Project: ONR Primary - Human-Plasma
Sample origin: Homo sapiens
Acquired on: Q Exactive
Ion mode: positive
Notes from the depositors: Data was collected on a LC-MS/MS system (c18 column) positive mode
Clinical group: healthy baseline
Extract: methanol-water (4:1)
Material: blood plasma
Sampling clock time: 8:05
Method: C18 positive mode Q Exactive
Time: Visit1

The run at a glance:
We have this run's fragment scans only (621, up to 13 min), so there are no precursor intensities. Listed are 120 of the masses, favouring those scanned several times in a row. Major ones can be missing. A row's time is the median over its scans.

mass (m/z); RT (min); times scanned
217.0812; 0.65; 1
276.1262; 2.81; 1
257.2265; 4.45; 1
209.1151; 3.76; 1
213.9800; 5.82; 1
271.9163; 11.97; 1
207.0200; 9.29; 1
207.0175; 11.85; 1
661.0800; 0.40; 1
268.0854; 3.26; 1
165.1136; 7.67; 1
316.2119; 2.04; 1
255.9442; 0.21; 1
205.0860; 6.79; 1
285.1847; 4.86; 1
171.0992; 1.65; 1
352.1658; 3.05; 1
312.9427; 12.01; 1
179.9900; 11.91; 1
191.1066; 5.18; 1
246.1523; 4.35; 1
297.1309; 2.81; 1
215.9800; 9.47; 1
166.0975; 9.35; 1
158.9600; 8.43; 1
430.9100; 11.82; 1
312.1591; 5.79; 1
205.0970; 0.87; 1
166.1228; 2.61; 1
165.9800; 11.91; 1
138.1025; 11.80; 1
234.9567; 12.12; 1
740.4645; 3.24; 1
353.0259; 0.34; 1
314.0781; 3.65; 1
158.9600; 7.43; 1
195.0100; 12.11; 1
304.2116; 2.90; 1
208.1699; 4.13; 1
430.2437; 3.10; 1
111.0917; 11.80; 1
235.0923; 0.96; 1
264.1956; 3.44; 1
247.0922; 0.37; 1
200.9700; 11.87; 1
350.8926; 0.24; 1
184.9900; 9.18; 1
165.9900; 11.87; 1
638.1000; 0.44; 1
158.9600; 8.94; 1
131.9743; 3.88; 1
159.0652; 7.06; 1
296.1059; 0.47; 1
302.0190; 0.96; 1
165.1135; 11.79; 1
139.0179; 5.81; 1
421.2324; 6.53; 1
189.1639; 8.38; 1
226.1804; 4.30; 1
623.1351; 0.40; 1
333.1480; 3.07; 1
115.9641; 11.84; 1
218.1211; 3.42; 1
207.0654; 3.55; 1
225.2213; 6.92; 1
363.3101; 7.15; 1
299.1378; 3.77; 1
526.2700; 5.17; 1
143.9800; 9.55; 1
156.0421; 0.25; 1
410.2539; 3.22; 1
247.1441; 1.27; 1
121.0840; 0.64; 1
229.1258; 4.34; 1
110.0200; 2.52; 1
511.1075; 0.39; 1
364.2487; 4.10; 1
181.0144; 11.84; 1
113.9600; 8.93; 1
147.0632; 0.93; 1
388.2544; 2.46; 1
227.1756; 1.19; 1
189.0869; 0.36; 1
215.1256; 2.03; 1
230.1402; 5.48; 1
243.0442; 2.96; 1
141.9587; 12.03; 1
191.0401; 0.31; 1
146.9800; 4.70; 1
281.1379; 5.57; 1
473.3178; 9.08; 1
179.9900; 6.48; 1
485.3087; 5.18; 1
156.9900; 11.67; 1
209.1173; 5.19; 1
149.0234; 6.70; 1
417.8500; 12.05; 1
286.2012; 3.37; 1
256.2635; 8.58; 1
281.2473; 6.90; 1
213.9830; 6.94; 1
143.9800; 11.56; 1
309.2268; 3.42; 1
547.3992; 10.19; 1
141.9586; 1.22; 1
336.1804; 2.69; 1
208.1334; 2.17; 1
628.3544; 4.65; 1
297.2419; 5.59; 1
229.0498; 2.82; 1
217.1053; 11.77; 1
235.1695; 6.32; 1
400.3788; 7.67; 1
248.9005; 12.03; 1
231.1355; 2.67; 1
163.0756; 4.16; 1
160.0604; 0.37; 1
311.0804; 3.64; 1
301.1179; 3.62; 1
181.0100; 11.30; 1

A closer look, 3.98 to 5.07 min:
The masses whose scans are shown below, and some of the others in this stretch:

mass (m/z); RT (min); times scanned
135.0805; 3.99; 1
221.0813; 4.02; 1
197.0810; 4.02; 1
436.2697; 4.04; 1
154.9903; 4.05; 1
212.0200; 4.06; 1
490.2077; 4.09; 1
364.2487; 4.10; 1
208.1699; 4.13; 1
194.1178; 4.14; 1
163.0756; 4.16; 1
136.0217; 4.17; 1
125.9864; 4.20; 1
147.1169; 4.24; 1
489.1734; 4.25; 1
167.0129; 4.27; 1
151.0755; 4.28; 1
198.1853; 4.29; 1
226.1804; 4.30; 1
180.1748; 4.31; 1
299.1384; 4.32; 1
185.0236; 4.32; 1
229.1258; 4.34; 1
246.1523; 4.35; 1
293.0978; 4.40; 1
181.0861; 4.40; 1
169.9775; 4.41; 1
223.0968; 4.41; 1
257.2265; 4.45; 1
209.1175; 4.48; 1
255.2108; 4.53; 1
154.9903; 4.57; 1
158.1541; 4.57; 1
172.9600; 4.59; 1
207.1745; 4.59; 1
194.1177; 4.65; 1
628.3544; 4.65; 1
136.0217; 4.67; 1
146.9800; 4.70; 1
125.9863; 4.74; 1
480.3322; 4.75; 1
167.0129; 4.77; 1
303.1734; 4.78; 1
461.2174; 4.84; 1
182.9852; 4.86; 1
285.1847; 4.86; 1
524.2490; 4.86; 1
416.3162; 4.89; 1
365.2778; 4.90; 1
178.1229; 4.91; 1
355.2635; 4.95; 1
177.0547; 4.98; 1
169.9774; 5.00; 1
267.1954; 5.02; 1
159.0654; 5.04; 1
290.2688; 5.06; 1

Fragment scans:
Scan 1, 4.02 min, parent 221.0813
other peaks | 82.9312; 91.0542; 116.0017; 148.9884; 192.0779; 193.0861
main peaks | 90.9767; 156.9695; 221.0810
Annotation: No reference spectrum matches. No confident formula. Neutral losses: CO to 193.0861. Low-mass fragments fit 91.0542 C7H7+. Often a marker: 91.0542 (benzyl or tropylium); isomers are possible.

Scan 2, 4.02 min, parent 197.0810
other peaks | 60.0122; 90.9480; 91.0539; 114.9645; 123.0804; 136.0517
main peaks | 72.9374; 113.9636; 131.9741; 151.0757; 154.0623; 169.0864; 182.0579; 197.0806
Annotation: Ion C10H13O4+, likely [M+H]+ of C10H12O4; structure open. Much of the strong signal is not assigned to this ion.

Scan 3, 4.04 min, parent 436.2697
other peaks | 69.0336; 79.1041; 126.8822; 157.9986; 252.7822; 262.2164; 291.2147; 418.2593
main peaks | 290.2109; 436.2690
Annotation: Ion C24H38NO6+, likely [M+H]+ of C24H37NO6; structure open.
Peaks: 262.2164 C17H28NO+; 290.2109 C18H28NO2+; 436.2690 C24H38NO6+ precursor

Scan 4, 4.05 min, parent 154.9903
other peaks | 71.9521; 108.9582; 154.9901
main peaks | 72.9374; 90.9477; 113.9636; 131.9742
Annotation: Likely inorganic or metal-containing ion.

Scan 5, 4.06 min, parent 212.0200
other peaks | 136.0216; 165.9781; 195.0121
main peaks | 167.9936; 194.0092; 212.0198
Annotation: Likely 2-(1,3-benzothiazol-2-ylsulfanyl)ethanol, OCCSc1nc2ccccc2s1 (C9H9NOS2, [M+H]+). Likely class: Benzothiazoles.
Ranked candidates for C9H9NOS2 [M+H]+: 2-(1,3-benzothiazol-2-ylsulfanyl)ethanol, OCCSc1nc2ccccc2s1: 0.79; something else: 0.21
Peaks: 136.0216 C7H6NS+ from *c1nc2ccccc2s1; 165.9781 C7H4NS2+ (loss of C2H6O); 167.9936 C7H6NS2+ (loss of C2H4O); 194.0092 C9H8NS2+ (loss of H2O); 212.0198 C9H10NOS2+ precursor

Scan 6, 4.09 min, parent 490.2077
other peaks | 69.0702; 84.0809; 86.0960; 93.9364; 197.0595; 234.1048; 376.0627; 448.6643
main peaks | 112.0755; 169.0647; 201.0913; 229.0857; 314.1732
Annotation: Ion C25H32NO9+, likely [M+H]+ of C25H31NO9; structure open. Likely class: Organooxygen compounds.
Ranked candidates for C25H31NO9 [M+H]+: COc1cc(C=CC=CC=CC(=O)N2CCCCC2)ccc1OC1OC(C(=O)O)C(O)C(O)C1O (in silico): 0.15; something else: 0.85
Peaks: 69.0702 C5H9+; 86.0960 C5H12N+; 112.0755 C6H10NO+; 169.0647 C12H9O+; 197.0595 C13H9O2+; 201.0913 C13H13O2+; 229.0857 C14H13O3+

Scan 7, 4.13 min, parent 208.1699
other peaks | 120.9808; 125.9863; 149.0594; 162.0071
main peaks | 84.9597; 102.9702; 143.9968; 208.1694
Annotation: Best ion formula, uncertain: C13H22NO+. A better scan would help confirm this. Much of the strong signal is not assigned to this ion.

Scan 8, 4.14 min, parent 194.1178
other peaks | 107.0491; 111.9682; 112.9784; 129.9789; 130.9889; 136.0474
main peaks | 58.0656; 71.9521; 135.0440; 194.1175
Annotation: Ion C11H16NO2+, likely [M]+ of C11H16NO2; structure open.
Ranked candidates for C11H16NO2 [M]+: (4-carboxyphenyl)methyl-trimethylazanium, C[N+](C)(C)Cc1ccc(C(=O)O)cc1: 0.48; (3-carboxyphenyl)methyl-trimethylazanium, C[N+](C)(C)Cc1cccc(C(=O)O)c1: 0.03; something else: 0.49
Peaks: 58.0656 C3H8N+; 107.0491 C7H7O+ (loss of C4H9NO); 135.0440 C8H7O2+ (loss of C3H9N); 194.1175 C11H16NO2+ precursor

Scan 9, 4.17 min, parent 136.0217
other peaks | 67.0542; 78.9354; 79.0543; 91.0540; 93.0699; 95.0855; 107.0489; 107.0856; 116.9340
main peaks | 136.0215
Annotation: Best ion formula, uncertain: C7H6NS+.

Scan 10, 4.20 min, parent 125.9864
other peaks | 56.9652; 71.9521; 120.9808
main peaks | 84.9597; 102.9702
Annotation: Likely calcium adduct ion: CaC3H4NO2+.

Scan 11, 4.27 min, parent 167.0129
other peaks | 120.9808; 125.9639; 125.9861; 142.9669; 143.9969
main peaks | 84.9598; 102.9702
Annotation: Likely inorganic or metal-containing ion.

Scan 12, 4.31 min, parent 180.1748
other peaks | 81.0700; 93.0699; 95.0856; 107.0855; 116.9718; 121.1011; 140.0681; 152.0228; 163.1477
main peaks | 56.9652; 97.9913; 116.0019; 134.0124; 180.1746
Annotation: Ion formula C12H22N+; adduct and structure open. Possibly formed in the source. Much of the strong signal is not assigned to this ion.

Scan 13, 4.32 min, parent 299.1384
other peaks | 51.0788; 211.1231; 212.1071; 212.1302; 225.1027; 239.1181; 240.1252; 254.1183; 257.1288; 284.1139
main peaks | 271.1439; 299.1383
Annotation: Best ion formula, uncertain: C17H19N2O3+. A better scan would help confirm this.
Peaks: 211.1231 C14H15N2+ (loss of C3H4O3); 212.1071 C14H14NO+ (loss of C3H5NO2); 212.1302 C14H16N2+•; 225.1027 C14H13N2O+ (loss of C3H6O2); 239.1181 C15H15N2O+ (loss of C2H4O2); 240.1252 C15H16N2O+•; 254.1183 C16H16NO2+ (loss of CH3NO); 257.1288 C15H17N2O2+ (loss of C2H2O); 271.1439 C16H19N2O2+ (loss of CO); 299.1383 C17H19N2O3+ precursor

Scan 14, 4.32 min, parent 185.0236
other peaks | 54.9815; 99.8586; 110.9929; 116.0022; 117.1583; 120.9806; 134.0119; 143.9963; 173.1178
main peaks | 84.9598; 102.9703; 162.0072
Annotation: Likely calcium adduct ion: CaC5H9N2O3+.

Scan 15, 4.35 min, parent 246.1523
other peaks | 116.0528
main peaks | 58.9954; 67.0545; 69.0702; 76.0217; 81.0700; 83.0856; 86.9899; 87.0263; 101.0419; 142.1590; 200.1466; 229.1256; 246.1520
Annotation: Likely 2-octyl-1,3-thiazolidine-4-carboxylic acid, CCCCCCCCC1NC(C(=O)O)CS1 (C12H23NO2S, [M+H]+). Likely class: Carboxylic acids and derivatives.
Ranked candidates for C12H23NO2S [M+H]+: 2-octyl-1,3-thiazolidine-4-carboxylic acid, CCCCCCCCC1NC(C(=O)O)CS1: 0.70; something else: 0.30
Peaks: 58.9954 C2H3S+; 67.0545 C5H7+; 69.0702 C5H9+; 76.0217 C2H6NS+; 81.0700 C6H9+; 83.0856 C6H11+; 86.9899 C3H3OS+; 87.0263 C4H7S+; 101.0419 C5H9S+; 116.0528 C5H10NS+; 142.1590 C9H20N+; 200.1466 C11H22NS+ (loss of CH2O2); 229.1256 C12H21O2S+ (loss of NH3); 246.1520 C12H24NO2S+ precursor

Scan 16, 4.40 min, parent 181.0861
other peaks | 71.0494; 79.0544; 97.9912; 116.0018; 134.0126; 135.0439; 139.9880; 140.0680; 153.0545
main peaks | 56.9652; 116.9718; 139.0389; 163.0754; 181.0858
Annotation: Ion C10H13O3+, likely [M+H]+ of C10H12O3; structure open.
Ranked candidates for C10H12O3 [M+H]+: 1-(2,4-Dihydroxyphenyl)-1-butanone, CCCC(=O)c1ccc(O)cc1O: 0.10; something else: 0.90
Peaks: 71.0494 C4H7O+; 79.0544 C6H7+; 135.0439 C8H7O2+ (loss of C2H6O); 139.0389 C7H7O3+ (loss of C3H6); 153.0545 C8H9O3+ (loss of C2H4); 163.0754 C10H11O2+ (loss of H2O); 181.0858 C10H13O3+ precursor

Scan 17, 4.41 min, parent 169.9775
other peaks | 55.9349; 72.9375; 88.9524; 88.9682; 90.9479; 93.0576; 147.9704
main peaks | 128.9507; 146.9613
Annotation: Likely inorganic or metal-containing ion.

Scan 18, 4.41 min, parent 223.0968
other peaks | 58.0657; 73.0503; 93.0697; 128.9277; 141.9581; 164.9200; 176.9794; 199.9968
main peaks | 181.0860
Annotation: Ion C12H15O4+, likely [M+H]+ of C12H14O4; structure open.
Peaks: 93.0697 C7H9+; 181.0860 C10H13O3+ (loss of C2H2O)

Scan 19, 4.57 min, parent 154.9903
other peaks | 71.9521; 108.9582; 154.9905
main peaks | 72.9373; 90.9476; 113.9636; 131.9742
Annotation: Likely inorganic or metal-containing ion.

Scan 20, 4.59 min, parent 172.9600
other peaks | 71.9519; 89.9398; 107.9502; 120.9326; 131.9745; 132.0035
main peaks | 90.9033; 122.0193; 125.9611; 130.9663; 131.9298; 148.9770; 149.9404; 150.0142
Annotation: Likely inorganic or metal-containing ion.

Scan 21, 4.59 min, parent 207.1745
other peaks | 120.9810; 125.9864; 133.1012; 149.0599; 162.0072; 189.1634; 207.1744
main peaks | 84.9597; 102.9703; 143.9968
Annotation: Best ion formula, uncertain: C14H23O+. A better scan would help confirm this. Much of the strong signal is not assigned to this ion.

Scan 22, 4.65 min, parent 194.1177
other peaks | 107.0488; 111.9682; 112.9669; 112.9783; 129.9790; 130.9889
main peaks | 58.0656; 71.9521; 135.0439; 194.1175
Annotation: Ion C11H16NO2+, likely [M]+ of C11H16NO2; structure open.
Ranked candidates for C11H16NO2 [M]+: (4-carboxyphenyl)methyl-trimethylazanium, C[N+](C)(C)Cc1ccc(C(=O)O)cc1: 0.48; (3-carboxyphenyl)methyl-trimethylazanium, C[N+](C)(C)Cc1cccc(C(=O)O)c1: 0.03; something else: 0.49
Peaks: 58.0656 C3H8N+; 107.0488 C7H7O+ (loss of C4H9NO); 135.0439 C8H7O2+ (loss of C3H9N); 194.1175 C11H16NO2+ precursor

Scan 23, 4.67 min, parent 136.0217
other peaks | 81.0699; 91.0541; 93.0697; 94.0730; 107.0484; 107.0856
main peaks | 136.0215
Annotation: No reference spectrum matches. No confident formula.

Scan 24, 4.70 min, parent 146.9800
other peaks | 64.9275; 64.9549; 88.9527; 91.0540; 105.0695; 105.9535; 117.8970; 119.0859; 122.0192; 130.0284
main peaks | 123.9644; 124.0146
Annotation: Likely inorganic or metal-containing ion. A better scan would help confirm this.

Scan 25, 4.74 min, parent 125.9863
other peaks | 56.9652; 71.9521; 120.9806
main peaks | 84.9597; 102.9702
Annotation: Likely calcium adduct ion: CaC3H4NO2+.

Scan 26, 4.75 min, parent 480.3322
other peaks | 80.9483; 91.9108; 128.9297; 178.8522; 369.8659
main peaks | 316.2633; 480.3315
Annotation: Best ion formula, uncertain: C27H46NO6+.
Peaks: 316.2633 C21H34NO+; 480.3315 C27H46NO6+ precursor

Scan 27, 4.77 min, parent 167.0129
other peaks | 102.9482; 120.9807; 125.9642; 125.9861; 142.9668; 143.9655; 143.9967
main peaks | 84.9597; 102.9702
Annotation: Likely inorganic or metal-containing ion.

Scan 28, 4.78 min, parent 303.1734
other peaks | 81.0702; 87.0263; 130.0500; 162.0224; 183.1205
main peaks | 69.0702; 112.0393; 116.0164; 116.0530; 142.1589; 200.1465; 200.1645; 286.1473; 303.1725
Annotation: Likely 2-[(2-octyl-1,3-thiazolidine-4-carbonyl)amino]acetic acid, CCCCCCCCC1NC(C(=O)NCC(=O)O)CS1 or a close isomer (C14H26N2O3S, [M+H]+). Likely class: Carboxylic acids and derivatives.
Peaks: 69.0702 C5H9+; 81.0702 C6H9+; 87.0263 C4H7S+; 112.0393 C5H6NO2+; 116.0164 C4H6NOS+; 116.0530 C5H10NS+; 130.0500 C5H8NO3+; 142.1589 C9H20N+; 162.0224 C5H8NO3S+; 183.1205 C11H19S+; 200.1465 C11H22NS+; 200.1645 C11H22NO2+; 286.1473 C14H24NO3S+ (loss of NH3); 303.1725 C14H27N2O3S+ precursor

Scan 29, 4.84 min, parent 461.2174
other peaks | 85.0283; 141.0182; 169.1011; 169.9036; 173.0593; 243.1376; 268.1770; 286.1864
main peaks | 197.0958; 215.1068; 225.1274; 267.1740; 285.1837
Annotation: Ion C25H33O8+, likely [M+H]+ of C25H32O8; structure open.
Peaks: 85.0283 C4H5O2+; 141.0182 C6H5O4+; 169.1011 C13H13+; 173.0593 C11H9O2+; 197.0958 C14H13O+; 215.1068 C14H15O2+; 225.1274 C16H17O+; 243.1376 C16H19O2+; 267.1740 C19H23O+; 285.1837 C19H25O2+

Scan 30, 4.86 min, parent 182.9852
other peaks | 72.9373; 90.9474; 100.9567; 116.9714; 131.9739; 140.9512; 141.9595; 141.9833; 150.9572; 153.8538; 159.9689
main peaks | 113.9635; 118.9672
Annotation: Likely inorganic or metal-containing ion.

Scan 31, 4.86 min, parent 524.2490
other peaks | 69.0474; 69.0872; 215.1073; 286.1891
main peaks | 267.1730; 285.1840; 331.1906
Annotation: Ion C26H38NO10+, likely [M+NH4]+ of C26H34O10; structure open. Likely class: Prenol lipids.
Peaks: 215.1073 C14H15O2+; 285.1840 C19H25O2+; 331.1906 C20H27O4+

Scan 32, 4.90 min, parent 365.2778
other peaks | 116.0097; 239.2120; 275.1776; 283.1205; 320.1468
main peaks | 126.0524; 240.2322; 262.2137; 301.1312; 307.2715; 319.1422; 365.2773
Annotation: Likely Lauramidopropyl betaine, CCCCCCCCCCCC(=O)NCCC[N+](C)(C)CC(=O)[O-] or a close isomer (C19H38N2O3, [M+Na]+). Likely class: Carboxylic acids and derivatives.
Peaks: 126.0524 C4H9NNaO2+; 239.2120 C14H27N2O+; 240.2322 C15H30NO+; 262.2137 C15H29NNaO+; 307.2715 C17H36N2NaO+ (loss of C2H2O2); 365.2773 C19H38N2NaO3+ precursor

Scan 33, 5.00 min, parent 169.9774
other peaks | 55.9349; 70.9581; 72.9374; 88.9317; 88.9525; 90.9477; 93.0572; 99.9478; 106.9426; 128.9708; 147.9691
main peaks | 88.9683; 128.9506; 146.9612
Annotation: Likely inorganic or metal-containing ion.

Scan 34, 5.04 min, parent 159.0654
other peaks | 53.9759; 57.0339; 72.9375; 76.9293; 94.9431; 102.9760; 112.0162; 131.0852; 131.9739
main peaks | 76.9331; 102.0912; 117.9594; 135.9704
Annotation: Likely inorganic or metal-containing ion.

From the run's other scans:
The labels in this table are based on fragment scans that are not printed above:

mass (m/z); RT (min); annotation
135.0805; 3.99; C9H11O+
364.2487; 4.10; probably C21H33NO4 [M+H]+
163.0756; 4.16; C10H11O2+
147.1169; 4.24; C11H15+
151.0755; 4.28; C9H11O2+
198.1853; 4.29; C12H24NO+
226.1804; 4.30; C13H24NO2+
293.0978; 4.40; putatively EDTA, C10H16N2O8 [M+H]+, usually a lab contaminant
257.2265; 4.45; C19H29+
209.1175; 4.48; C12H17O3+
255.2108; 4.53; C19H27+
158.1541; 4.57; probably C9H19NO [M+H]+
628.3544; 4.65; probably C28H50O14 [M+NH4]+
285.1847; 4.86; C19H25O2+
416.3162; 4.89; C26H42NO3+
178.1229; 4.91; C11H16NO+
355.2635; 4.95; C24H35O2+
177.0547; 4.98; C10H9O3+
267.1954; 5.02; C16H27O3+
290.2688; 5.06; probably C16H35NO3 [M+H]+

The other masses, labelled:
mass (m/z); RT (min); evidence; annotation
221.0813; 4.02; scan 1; unknown
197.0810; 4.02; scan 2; probably C10H12O4 [M+H]+ (the spectrum may be mixed)
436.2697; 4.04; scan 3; probably C24H37NO6 [M+H]+
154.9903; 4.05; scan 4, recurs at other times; probably an inorganic or metal-containing ion (perhaps background, or a peak's tail)
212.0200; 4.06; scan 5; likely 2-(1,3-benzothiazol-2-ylsulfanyl)ethanol, C9H9NOS2 [M+H]+, usually a lab contaminant
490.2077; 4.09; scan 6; probably C25H31NO9 [M+H]+
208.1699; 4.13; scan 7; tentatively C13H22NO+ (the spectrum may be mixed)
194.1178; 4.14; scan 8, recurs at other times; probably C11H16NO2 [M]+ (perhaps background, or a peak's tail)
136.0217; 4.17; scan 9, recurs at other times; tentatively C7H6NS+ (perhaps background, or a peak's tail)
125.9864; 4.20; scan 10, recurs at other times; probably a calcium adduct ion (perhaps background, or a peak's tail)
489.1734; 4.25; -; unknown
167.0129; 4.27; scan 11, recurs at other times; probably an inorganic or metal-containing ion (perhaps background, or a peak's tail)
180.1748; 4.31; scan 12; probably C12H22N+ (the spectrum may be mixed)
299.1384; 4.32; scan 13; tentatively C17H19N2O3+
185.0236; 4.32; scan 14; probably a calcium adduct ion
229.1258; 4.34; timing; probably [M+H-NH3]+ of the molecule that gives 246.1523 (likely 2-octyl-1,3-thiazolidine-4-carboxylic acid)
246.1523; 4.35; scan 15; likely 2-octyl-1,3-thiazolidine-4-carboxylic acid, C12H23NO2S [M+H]+
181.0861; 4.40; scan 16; probably C10H12O3 [M+H]+
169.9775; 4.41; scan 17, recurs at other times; probably an inorganic or metal-containing ion (perhaps background, or a peak's tail)
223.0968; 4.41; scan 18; probably C12H14O4 [M+H]+
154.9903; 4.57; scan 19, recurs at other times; probably an inorganic or metal-containing ion (perhaps background, or a peak's tail)
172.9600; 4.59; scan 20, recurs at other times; probably an inorganic or metal-containing ion (perhaps background, or a peak's tail)
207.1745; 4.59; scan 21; tentatively C14H23O+ (the spectrum may be mixed)
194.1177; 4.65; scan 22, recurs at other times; probably C11H16NO2 [M]+ (perhaps background, or a peak's tail)
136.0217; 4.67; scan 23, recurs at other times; unknown (perhaps background, or a peak's tail)
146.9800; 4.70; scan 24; probably an inorganic or metal-containing ion
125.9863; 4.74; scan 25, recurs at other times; probably a calcium adduct ion (perhaps background, or a peak's tail)
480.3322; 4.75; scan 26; tentatively C27H46NO6+
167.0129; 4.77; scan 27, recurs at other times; probably an inorganic or metal-containing ion (perhaps background, or a peak's tail)
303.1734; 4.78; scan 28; likely 2-[(2-octyl-1,3-thiazolidine-4-carbonyl)amino]acetic acid or an isomer, C14H26N2O3S [M+H]+
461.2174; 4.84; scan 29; probably C25H32O8 [M+H]+
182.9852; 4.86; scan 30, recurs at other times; probably an inorganic or metal-containing ion (perhaps background, or a peak's tail)
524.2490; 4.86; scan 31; probably C26H34O10 [M+NH4]+
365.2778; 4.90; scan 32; likely Lauramidopropyl betaine or an isomer, C19H38N2O3 [M+Na]+, usually a lab contaminant
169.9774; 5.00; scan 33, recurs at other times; probably an inorganic or metal-containing ion (perhaps background, or a peak's tail)
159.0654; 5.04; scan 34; probably an inorganic or metal-containing ion

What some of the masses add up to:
- At 4.35 min, 2 masses probably come from one molecule, likely 2-octyl-1,3-thiazolidine-4-carboxylic acid (C12H23NO2S): 246.1523 [M+H]+ and 229.1258 [M+H-NH3]+.